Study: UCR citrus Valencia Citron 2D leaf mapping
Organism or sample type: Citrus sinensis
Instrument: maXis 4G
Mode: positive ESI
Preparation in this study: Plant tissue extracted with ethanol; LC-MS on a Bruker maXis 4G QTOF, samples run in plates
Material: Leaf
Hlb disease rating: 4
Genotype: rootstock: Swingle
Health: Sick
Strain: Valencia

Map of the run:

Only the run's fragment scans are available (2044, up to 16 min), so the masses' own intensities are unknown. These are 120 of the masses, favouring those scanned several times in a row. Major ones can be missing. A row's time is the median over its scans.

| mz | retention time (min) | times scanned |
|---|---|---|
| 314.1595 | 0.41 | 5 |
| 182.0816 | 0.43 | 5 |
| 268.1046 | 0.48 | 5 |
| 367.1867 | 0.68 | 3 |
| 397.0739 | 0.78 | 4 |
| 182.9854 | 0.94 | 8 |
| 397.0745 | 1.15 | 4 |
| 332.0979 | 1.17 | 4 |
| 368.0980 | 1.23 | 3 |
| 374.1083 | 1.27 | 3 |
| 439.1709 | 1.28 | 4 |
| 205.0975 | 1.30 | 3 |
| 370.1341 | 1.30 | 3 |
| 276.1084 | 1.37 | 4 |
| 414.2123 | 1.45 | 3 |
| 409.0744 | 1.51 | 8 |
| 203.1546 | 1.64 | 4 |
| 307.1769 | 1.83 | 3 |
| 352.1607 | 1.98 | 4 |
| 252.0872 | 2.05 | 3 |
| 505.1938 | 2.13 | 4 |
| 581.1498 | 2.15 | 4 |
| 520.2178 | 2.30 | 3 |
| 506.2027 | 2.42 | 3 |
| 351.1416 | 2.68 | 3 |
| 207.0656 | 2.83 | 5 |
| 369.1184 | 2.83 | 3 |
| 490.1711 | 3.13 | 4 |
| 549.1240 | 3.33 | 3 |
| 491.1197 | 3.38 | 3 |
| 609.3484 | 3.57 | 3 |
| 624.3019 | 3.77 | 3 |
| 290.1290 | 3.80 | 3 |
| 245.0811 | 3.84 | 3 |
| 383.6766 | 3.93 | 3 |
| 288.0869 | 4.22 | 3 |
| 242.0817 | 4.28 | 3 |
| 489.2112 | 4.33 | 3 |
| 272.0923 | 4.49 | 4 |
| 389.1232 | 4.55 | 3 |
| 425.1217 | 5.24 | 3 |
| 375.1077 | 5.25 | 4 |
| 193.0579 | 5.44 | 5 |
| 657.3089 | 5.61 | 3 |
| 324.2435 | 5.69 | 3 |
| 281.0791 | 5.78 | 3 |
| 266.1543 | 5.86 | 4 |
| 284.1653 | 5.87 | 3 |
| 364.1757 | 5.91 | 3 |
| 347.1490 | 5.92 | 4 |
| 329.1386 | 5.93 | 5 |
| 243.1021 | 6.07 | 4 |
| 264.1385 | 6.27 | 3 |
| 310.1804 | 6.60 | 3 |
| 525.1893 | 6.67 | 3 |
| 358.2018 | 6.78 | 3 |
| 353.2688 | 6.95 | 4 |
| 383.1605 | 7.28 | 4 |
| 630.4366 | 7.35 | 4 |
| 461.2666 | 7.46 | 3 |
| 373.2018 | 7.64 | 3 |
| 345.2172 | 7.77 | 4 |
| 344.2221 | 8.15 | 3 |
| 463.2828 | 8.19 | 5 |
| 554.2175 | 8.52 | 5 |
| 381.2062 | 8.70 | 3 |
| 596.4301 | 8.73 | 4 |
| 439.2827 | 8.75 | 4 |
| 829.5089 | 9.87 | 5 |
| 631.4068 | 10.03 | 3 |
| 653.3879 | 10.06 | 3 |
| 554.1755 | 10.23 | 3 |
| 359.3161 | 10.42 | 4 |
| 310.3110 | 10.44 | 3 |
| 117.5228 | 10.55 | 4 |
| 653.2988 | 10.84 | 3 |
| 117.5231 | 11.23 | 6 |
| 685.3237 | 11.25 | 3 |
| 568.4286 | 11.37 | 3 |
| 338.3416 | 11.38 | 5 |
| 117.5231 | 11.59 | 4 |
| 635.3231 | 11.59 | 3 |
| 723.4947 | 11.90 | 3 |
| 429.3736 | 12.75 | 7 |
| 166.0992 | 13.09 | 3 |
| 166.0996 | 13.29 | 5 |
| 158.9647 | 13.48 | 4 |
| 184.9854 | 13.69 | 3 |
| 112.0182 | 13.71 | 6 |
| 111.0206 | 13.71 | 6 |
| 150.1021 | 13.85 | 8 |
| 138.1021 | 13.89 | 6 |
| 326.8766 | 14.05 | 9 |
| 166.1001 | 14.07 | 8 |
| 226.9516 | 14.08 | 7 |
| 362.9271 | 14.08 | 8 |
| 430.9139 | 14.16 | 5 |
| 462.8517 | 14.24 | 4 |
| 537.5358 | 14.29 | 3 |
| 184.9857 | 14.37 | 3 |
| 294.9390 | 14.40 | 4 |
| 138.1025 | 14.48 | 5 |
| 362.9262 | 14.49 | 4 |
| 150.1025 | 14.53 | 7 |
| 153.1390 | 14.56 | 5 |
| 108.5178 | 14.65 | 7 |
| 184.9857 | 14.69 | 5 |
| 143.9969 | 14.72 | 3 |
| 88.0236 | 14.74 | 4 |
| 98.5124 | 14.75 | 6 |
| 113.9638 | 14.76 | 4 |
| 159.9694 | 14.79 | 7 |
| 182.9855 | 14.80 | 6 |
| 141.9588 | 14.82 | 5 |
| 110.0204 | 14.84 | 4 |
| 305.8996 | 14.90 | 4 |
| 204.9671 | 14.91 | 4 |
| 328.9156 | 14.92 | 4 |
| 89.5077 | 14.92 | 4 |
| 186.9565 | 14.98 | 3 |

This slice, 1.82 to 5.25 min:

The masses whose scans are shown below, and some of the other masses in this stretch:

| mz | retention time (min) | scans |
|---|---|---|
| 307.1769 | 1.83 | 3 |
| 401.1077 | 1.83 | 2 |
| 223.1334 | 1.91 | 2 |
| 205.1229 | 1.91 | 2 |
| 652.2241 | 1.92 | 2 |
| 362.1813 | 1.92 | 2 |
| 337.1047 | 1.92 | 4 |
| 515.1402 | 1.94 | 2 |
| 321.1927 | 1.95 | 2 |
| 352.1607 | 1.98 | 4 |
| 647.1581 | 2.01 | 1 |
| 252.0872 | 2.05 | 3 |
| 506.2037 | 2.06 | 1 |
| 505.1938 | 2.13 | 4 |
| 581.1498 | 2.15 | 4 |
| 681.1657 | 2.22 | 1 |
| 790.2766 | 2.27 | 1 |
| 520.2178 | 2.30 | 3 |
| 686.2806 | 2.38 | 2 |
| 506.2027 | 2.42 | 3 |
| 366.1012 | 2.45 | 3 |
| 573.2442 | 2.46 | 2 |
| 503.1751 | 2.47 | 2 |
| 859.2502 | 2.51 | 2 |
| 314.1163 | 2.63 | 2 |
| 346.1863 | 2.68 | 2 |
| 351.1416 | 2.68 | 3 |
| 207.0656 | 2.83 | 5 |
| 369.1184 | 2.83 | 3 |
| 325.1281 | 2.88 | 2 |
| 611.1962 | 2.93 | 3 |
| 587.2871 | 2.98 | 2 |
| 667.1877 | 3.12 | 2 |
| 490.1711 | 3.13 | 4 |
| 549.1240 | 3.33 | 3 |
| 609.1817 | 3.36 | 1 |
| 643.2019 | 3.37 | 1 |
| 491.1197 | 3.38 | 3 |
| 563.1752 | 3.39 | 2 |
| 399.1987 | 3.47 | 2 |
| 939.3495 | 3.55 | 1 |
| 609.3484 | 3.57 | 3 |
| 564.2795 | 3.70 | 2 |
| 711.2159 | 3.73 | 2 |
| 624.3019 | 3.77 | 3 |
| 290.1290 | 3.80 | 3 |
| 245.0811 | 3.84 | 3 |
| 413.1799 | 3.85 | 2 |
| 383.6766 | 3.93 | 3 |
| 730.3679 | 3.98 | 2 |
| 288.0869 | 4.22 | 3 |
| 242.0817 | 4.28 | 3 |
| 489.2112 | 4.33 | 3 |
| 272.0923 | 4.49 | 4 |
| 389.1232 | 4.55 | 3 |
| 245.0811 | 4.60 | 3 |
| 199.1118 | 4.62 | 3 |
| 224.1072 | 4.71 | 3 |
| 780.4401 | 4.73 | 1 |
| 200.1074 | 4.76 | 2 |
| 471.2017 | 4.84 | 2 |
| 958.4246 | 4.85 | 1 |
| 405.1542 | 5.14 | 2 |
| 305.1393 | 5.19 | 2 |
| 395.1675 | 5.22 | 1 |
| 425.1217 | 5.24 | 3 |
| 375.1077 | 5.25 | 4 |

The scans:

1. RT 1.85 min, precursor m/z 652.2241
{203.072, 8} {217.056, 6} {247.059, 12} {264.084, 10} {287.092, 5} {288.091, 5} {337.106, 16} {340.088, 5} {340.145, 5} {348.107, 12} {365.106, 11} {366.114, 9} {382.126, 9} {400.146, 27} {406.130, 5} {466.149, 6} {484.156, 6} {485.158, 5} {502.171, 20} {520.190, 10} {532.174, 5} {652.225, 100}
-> Ion C30H38NO15+, likely [M+H]+ of C30H37NO15; structure open. This scan alone may not settle the call. (p = 0.88).
Peak assignments:
- 652.225 C30H38NO15+ precursor
- 502.171 C25H28NO10+ (C5H10O5 lost)
- 466.149 C22H26O11+•
- 400.146 C14H26NO12+
- 382.126 C18H22O9+•
- 348.107 C17H18NO7+
- 340.145 C24H20O2+•
- 340.088 C11H18NO11+
- 287.092 C16H15O5+
- 217.056 C5H13O9+

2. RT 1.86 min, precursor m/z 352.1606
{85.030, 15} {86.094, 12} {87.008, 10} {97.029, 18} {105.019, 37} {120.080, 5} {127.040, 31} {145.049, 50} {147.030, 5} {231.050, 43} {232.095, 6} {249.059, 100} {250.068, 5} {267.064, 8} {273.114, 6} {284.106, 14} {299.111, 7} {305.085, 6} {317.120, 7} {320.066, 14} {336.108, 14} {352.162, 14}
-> Tentative composition C14H26NO9+. Another ion of the same compound would help confirm this.

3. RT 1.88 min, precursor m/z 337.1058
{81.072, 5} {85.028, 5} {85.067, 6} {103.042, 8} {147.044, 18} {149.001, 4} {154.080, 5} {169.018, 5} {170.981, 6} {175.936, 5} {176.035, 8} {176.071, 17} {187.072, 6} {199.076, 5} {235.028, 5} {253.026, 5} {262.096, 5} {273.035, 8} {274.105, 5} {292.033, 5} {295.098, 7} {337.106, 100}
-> Tentative composition C18H18NaO5+. This scan alone may not settle the call.

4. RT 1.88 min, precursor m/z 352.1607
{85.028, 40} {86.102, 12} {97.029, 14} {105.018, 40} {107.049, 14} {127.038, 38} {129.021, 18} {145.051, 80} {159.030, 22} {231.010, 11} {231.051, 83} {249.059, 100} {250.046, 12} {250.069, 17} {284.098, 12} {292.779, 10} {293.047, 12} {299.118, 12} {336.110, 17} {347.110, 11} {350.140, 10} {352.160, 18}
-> Composition C14H26NO9+; not identified further. This scan alone may not settle the call.

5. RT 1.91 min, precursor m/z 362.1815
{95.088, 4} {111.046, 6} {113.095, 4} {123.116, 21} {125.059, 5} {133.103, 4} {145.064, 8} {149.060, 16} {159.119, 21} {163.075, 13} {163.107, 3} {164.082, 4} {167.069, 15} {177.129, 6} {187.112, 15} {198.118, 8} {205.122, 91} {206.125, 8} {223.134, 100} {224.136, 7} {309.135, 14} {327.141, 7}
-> Tentative composition C16H28NO8+. This scan alone may not settle the call. (p = 0.79).
Peak assignments:
- 223.134 C13H19O3+ (C3H9NO5 lost)
- 205.122 C13H17O2+
- 187.112 C13H15O+
- 163.075 C10H11O2+
- 149.060 C9H9O2+
- 125.059 C7H9O2+
- 123.116 C9H15+

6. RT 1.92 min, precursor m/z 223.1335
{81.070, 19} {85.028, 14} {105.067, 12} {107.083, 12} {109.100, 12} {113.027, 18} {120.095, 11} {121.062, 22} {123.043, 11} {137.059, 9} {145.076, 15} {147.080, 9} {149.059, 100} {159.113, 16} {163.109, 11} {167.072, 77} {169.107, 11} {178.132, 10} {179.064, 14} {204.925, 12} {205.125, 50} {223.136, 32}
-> Composition C13H19O3+; not identified further.

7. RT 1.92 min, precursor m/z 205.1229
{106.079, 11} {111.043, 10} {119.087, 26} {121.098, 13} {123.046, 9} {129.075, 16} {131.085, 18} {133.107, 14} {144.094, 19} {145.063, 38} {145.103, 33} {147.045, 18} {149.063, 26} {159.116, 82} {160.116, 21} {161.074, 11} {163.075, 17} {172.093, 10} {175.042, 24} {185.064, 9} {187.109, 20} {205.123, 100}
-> Composition C13H17O2+; not identified further. This scan alone may not settle the call.

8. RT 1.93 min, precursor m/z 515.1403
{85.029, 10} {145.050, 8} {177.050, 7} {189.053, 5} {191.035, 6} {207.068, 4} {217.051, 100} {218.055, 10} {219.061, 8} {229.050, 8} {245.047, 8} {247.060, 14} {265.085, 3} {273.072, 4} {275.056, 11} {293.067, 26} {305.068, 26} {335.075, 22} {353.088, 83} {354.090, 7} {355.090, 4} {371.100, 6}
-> Ion C22H27O14+, likely [M+H]+ of C22H26O14; structure open. (p = 0.73).
Peak assignments:
- 353.088 C16H17O9+ (C6H10O5 lost)
- 293.067 C14H13O7+
- 275.056 C14H11O6+
- 247.060 C13H11O5+
- 229.050 C13H9O4+
- 217.051 C12H9O4+
- 145.050 C6H9O4+
- 85.029 C4H5O2+

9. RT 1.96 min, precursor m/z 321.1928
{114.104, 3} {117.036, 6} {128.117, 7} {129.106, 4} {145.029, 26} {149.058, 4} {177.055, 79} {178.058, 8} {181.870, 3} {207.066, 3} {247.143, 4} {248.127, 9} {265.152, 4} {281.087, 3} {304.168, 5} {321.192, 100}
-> Ion C16H25N4O3+, likely [M+H]+ of C16H24N4O3; structure open. This scan alone may not settle the call. (p = 0.80).
Structure candidates for C16H24N4O3 [M+H]+, most likely first:
- COc1cc(C=CC(=O)NCCCCCNC(=N)N)ccc1O (in silico), p=0.16
- other, p=0.84
Peak assignments:
- 321.192 C16H25N4O3+ precursor
- 248.127 C12H16N4O2+•
- 177.055 C10H9O3+ (C6H16N4 lost)
- 145.029 C9H5O2+ (C7H20N4O lost)

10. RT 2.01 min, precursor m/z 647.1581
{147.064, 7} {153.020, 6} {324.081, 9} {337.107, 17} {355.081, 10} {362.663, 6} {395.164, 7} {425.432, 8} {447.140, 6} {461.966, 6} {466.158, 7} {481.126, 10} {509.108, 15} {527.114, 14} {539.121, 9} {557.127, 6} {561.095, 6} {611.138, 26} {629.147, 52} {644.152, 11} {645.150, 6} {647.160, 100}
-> Composition C28H32NaO16+; not identified further. (p = 0.94).
Peak assignments:
- 647.160 C28H32NaO16+ precursor
- 629.147 C28H30NaO15+ (H2O lost)
- 557.127 C25H26NaO13+ (C3H6O3 lost)
- 539.121 C27H23O12+
- 337.107 C20H17O5+

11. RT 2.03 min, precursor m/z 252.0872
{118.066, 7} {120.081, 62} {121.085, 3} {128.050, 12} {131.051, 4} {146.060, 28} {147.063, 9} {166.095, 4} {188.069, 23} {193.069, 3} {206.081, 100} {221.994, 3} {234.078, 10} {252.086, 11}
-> Likely n-carboxyacetyl-d-phenylalanine, O=C(O)CC(=O)NC(Cc1ccccc1)C(=O)O (C12H13NO5, [M+H]+). (p = 0.73). Likely class: Carboxylic acids and derivatives.
Structure candidates for C12H13NO5 [M+H]+, most likely first:
- n-carboxyacetyl-d-phenylalanine, O=C(O)CC(=O)NC(Cc1ccccc1)C(=O)O, p=0.73
- other, p=0.27
Peak assignments:
- 252.086 C12H14NO5+ precursor
- 206.081 C11H12NO3+ (CH2O2 lost)
- 146.060 C9H8NO+ (C3H6O4 lost)
- 128.050 C9H6N+ (C3H8O5 lost)
- 120.081 C8H10N+ phenylalanine immonium
- 118.066 C8H8N+ (C4H6O5 lost)

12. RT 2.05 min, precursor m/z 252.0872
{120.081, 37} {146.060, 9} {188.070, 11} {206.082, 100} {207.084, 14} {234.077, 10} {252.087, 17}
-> Composition C12H14NO5+; not identified further. (p = 1.00). Likely class: Carboxylic acids and derivatives.
Peak assignments:
- 252.087 C12H14NO5+ precursor
- 234.077 C12H12NO4+ (H2O lost)
- 206.082 C11H12NO3+ (CH2O2 lost)
- 146.060 C9H8NO+ (C3H6O4 lost)
- 120.081 C8H10N+ (C4H4O5 lost)

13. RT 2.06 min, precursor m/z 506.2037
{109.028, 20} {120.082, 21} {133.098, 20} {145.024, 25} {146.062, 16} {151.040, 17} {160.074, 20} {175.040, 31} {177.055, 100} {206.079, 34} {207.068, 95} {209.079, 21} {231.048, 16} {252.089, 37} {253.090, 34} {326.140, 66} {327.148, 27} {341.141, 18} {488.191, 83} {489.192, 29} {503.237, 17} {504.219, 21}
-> Ion C25H32NO10+, likely [M+H]+ of C25H31NO10; structure open. This scan alone may not settle the call. (p = 0.77).
Peak assignments:
- 488.191 C25H30NO9+ (H2O lost)
- 341.141 C23H19NO2+•
- 327.148 C19H21NO4+•
- 326.140 C19H20NO4+ (C6H12O6 lost)
- 253.090 C19H11N+•
- 207.068 C14H9NO+•
- 177.055 C10H9O3+
- 151.040 C8H7O3+
- 120.082 C8H10N+
- 109.028 C6H5O2+

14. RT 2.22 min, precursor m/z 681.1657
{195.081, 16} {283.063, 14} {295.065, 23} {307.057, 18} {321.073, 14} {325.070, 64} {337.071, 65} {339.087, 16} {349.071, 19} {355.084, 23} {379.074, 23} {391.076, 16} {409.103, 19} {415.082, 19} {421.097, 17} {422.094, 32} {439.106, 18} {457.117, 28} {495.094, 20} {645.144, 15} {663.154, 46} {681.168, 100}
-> Composition C30H33O18+; not identified further.

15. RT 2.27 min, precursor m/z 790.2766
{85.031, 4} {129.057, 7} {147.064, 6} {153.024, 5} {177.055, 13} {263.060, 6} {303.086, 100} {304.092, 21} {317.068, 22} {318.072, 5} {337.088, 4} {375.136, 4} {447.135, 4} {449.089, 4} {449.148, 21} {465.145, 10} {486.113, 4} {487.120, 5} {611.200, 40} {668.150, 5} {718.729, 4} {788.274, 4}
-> Composition C34H48NO20+; not identified further. (p = 0.99). Likely class: Flavonoids.
Peak assignments:
- 465.145 C15H29O16+
- 447.135 C15H27O15+
- 317.068 C19H11NO4+•
- 303.086 C16H15O6+
- 177.055 C10H9O3+

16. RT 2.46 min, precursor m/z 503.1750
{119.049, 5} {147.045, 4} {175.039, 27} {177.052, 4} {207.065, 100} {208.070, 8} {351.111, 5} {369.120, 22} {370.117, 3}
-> Ion C22H31O13+, likely [M+H]+ of C22H30O13; structure open. (p = 0.96). Likely class: Fatty Acyls.
Peak assignments:
- 207.065 C11H11O4+
- 175.039 C10H7O3+
- 147.045 C9H7O2+
- 119.049 C8H7O+

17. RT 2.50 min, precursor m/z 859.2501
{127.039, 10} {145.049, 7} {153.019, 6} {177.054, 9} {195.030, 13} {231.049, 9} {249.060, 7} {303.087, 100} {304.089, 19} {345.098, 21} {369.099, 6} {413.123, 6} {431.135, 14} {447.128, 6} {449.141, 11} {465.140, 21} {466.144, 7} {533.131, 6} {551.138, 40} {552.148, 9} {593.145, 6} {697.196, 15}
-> Ion C37H47O23+, likely [M+H]+ of C37H46O23; structure open. (p = 0.92). Likely class: Flavonoids.
Peak assignments:
- 533.131 C25H25O13+
- 465.140 C22H25O11+
- 447.128 C22H23O10+
- 431.135 C22H23O9+
- 413.123 C22H21O8+
- 345.098 C18H17O7+
- 303.087 C16H15O6+
- 195.030 C9H7O5+
- 153.019 C7H5O4+
- 145.049 C6H9O4+
- 127.039 C6H7O3+

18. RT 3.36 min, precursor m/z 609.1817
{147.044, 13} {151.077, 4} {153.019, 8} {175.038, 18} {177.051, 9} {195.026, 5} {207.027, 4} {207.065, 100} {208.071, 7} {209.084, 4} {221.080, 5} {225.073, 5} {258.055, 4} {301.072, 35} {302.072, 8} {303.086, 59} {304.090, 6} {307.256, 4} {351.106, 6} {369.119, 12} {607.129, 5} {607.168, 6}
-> Composition C28H33O15+; not identified further. (p = 0.97).
Peak assignments:
- 369.119 C17H21O9+
- 303.086 C16H15O6+
- 301.072 C16H13O6+
- 221.080 C12H13O4+
- 207.065 C11H11O4+
- 153.019 C7H5O4+
- 147.044 C9H7O2+

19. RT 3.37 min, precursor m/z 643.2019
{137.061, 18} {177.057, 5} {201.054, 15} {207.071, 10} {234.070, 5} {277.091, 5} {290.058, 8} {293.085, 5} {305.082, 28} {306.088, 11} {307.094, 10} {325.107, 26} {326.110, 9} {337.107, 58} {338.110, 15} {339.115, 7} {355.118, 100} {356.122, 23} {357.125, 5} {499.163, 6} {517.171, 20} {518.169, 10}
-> Composition C32H35O14+; not identified further. (p = 0.98). Likely class: 2-arylbenzofuran flavonoids.
Peak assignments:
- 517.171 C26H29O11+ (C6H6O3 lost)
- 355.118 C20H19O6+
- 337.107 C20H17O5+
- 325.107 C19H17O5+
- 305.082 C19H13O4+
- 201.054 C12H9O3+

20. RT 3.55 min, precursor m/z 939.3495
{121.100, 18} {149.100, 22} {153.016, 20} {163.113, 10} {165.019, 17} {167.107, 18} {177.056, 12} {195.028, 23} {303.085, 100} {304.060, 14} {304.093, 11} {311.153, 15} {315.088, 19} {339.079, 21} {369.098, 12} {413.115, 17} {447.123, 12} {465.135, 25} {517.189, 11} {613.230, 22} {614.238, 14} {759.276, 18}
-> Tentative composition C44H59O22+. This scan alone may not settle the call.

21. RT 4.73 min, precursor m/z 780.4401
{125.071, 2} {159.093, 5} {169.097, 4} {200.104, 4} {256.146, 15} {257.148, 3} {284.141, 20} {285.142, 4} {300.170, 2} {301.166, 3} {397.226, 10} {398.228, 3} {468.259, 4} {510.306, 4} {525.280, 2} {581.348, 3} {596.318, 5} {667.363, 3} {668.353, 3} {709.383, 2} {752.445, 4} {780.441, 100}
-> Ion C39H58N9O8+, likely [M+H]+ of C39H57N9O8; structure open. (p = 0.95). Likely class: Carboxylic acids and derivatives.
Peak assignments:
- 780.441 C39H58N9O8+ precursor
- 752.445 C38H58N9O7+ (CO lost)
- 709.383 C39H49N8O5+
- 668.353 C32H46N9O7+ (C7H12O lost)
- 667.363 C38H47N6O5+
- 301.166 C16H21N4O2+
- 300.170 C17H22N3O2+
- 284.141 C16H18N3O2+
- 256.146 C15H18N3O+
- 200.104 C8H14N3O3+
- 169.097 C8H13N2O2+
- 159.093 C10H11N2+
- 125.071 C6H9N2O+

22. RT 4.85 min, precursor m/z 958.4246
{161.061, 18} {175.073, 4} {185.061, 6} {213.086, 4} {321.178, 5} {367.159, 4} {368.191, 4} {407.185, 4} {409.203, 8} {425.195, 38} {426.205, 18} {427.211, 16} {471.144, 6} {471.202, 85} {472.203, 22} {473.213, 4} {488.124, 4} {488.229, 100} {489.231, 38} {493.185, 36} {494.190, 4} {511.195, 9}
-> [2M+NH4]+ of C26H30O8; best candidate, uncertain: Limonin, CC1(C)OC2CC(=O)OCC23C1CC(=O)C1(C)C3CCC2(C)C(c3ccoc3)OC(=O)C3OC321. Another ion of the same compound would help confirm this. (p = 0.52).
Peak assignments:
- 493.185 C38H23N+•
- 488.229 C26H34NO8+
- 473.213 C33H29O3+
- 471.202 C26H31O8+
- 471.144 C28H23O7+
- 426.205 C25H30O6+•
- 409.203 C25H29O5+
- 367.159 C15H27O10+
- 185.061 C12H9O2+
- 161.061 C10H9O2+

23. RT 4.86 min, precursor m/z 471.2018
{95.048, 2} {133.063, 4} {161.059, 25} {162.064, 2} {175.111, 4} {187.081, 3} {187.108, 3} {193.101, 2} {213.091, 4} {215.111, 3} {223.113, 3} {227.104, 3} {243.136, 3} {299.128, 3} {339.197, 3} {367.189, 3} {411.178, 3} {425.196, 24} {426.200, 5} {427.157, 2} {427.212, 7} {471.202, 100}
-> Comes out with scan 22, and together they fit one molecule, C26H30O8, as [2M+NH4]+ there and [M+H]+ here. [M+H]+ of C26H30O8; probably Limonin, CC1(C)OC2CC(=O)OCC23C1CC(=O)C1(C)C3CCC2(C)C(c3ccoc3)OC(=O)C3OC321 or a near isomer. (p = 0.90). Likely class: Steroids and steroid derivatives.
Structure candidates for C26H30O8 [M+H]+, most likely first:
- Limonin, CC1(C)OC2CC(=O)OCC23C1CC(=O)C1(C)C3CCC2(C)C(c3ccoc3)OC(=O)C3OC321, p=0.34
- CC1(C)OC2CC(=O)OCC23C1CC(=O)C1(C)C3CCC2(C)C(c3ccco3)OC(=O)C3OC321, p=0.15
- CC1(O)CC2CC(=O)OCC23C1CC(=O)C1(C)C3CCC2(C)C(c3ccoc3)OC(=O)C3OC321, p=0.04
- CC1(C)OC2CC(=O)OCC23C1C(=O)CC1(C)C3CCC2(C)C(c3ccoc3)OC(=O)C3OC321, p=0.03
- other, p=0.44
Peak assignments:
- 471.202 C26H31O8+ precursor
- 427.212 C25H31O6+ (CO2 lost)
- 425.196 C25H29O6+ (CH2O2 lost)
- 339.197 C22H27O3+ (C4H4O5 lost)
- 299.128 C18H19O4+ (C8H12O4 lost)
- 223.113 C16H15O+
- 213.091 C14H13O2+
- 193.101 C15H13+
- 175.111 C12H15O+
- 161.059 C10H9O2+

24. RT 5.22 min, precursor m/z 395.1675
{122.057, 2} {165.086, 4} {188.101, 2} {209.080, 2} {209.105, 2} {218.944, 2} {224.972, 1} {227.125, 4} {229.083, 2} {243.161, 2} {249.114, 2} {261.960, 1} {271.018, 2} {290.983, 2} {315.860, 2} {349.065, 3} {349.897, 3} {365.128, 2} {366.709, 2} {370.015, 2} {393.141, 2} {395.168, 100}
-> Composition C18H28NaO8+; not identified further. Another ion of the same compound would help confirm this.

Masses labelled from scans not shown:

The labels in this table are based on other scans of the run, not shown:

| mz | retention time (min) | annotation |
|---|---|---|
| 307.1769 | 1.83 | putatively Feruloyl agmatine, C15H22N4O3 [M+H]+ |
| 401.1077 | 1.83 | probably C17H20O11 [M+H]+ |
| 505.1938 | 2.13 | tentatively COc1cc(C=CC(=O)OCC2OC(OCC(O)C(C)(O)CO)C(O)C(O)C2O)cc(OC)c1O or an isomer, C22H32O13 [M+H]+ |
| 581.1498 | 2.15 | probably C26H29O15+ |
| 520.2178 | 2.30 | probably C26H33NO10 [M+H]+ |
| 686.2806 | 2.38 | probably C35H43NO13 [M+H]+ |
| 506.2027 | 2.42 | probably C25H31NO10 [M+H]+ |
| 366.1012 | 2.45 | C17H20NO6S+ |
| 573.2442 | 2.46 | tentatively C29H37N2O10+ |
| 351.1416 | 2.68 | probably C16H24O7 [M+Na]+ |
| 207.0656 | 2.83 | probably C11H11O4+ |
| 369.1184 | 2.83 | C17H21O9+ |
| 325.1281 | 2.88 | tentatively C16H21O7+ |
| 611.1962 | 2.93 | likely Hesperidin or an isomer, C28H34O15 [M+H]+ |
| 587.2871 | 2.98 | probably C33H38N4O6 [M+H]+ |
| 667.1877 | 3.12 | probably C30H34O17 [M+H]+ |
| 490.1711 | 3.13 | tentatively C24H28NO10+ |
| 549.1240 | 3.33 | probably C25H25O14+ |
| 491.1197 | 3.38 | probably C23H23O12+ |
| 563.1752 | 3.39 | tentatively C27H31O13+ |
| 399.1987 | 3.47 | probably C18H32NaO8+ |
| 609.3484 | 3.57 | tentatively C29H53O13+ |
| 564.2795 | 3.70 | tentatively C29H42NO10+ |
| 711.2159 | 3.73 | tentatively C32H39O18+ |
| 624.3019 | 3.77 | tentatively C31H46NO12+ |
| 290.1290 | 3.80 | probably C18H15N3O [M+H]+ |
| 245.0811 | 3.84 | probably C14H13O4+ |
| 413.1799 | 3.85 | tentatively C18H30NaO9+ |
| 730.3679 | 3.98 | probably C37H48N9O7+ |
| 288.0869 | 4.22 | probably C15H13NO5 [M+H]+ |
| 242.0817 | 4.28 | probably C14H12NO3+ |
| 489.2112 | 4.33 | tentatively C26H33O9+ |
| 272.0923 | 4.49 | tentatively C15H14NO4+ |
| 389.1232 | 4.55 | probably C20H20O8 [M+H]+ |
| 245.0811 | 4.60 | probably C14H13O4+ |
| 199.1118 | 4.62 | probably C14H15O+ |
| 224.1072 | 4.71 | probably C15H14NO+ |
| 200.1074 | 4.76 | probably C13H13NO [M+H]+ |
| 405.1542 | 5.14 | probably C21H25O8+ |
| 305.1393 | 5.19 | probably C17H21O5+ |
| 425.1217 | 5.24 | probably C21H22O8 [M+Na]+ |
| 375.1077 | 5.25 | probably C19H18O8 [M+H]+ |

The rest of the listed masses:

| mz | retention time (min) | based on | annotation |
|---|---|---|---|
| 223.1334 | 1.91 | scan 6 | probably C13H19O3+ |
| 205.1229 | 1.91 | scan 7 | probably C13H17O2+ |
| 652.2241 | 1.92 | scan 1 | probably C30H37NO15 [M+H]+ |
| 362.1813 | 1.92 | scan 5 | tentatively C16H28NO8+ |
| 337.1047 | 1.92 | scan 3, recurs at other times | tentatively C18H18NaO5+ (perhaps background, or a peak's tail) |
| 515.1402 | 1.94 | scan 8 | probably C22H26O14 [M+H]+ |
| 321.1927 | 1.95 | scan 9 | probably C16H24N4O3 [M+H]+ |
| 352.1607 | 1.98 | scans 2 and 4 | tentatively C14H26NO9+ |
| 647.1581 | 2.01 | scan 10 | C28H32NaO16+ |
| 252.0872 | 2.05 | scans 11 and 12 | likely n-carboxyacetyl-d-phenylalanine, C12H13NO5 [M+H]+ |
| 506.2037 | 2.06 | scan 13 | probably C25H31NO10 [M+H]+ |
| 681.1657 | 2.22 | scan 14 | probably C30H33O18+ |
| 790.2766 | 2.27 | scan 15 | C34H48NO20+ |
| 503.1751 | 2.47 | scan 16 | probably C22H30O13 [M+H]+ |
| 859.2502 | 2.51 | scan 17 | probably C37H46O23 [M+H]+ |
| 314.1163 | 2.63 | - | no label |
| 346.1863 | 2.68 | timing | probably [M+NH4]+ of the molecule that gives 351.1416 (C16H24O7) |
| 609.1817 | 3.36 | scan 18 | C28H33O15+ |
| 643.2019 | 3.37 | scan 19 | C32H35O14+ |
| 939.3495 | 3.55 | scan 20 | tentatively C44H59O22+ |
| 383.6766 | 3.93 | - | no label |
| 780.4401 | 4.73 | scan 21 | probably C39H57N9O8 [M+H]+ |
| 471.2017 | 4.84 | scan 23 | likely Limonin or an isomer, C26H30O8 [M+H]+ |
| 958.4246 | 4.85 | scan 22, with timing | probably [2M+NH4]+ of the molecule that gives 471.2017 (likely Limonin or an isomer) |
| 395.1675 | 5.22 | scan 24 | probably C18H28NaO8+ |

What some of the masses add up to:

- At 2.68 min, 2 masses probably come from one molecule, C16H24O7: 351.1416 [M+Na]+ and 346.1863 [M+NH4]+.
- At 4.84 min, 2 masses probably come from one molecule, likely Limonin or an isomer (C26H30O8): 471.2017 [M+H]+ and 958.4246 [2M+NH4]+.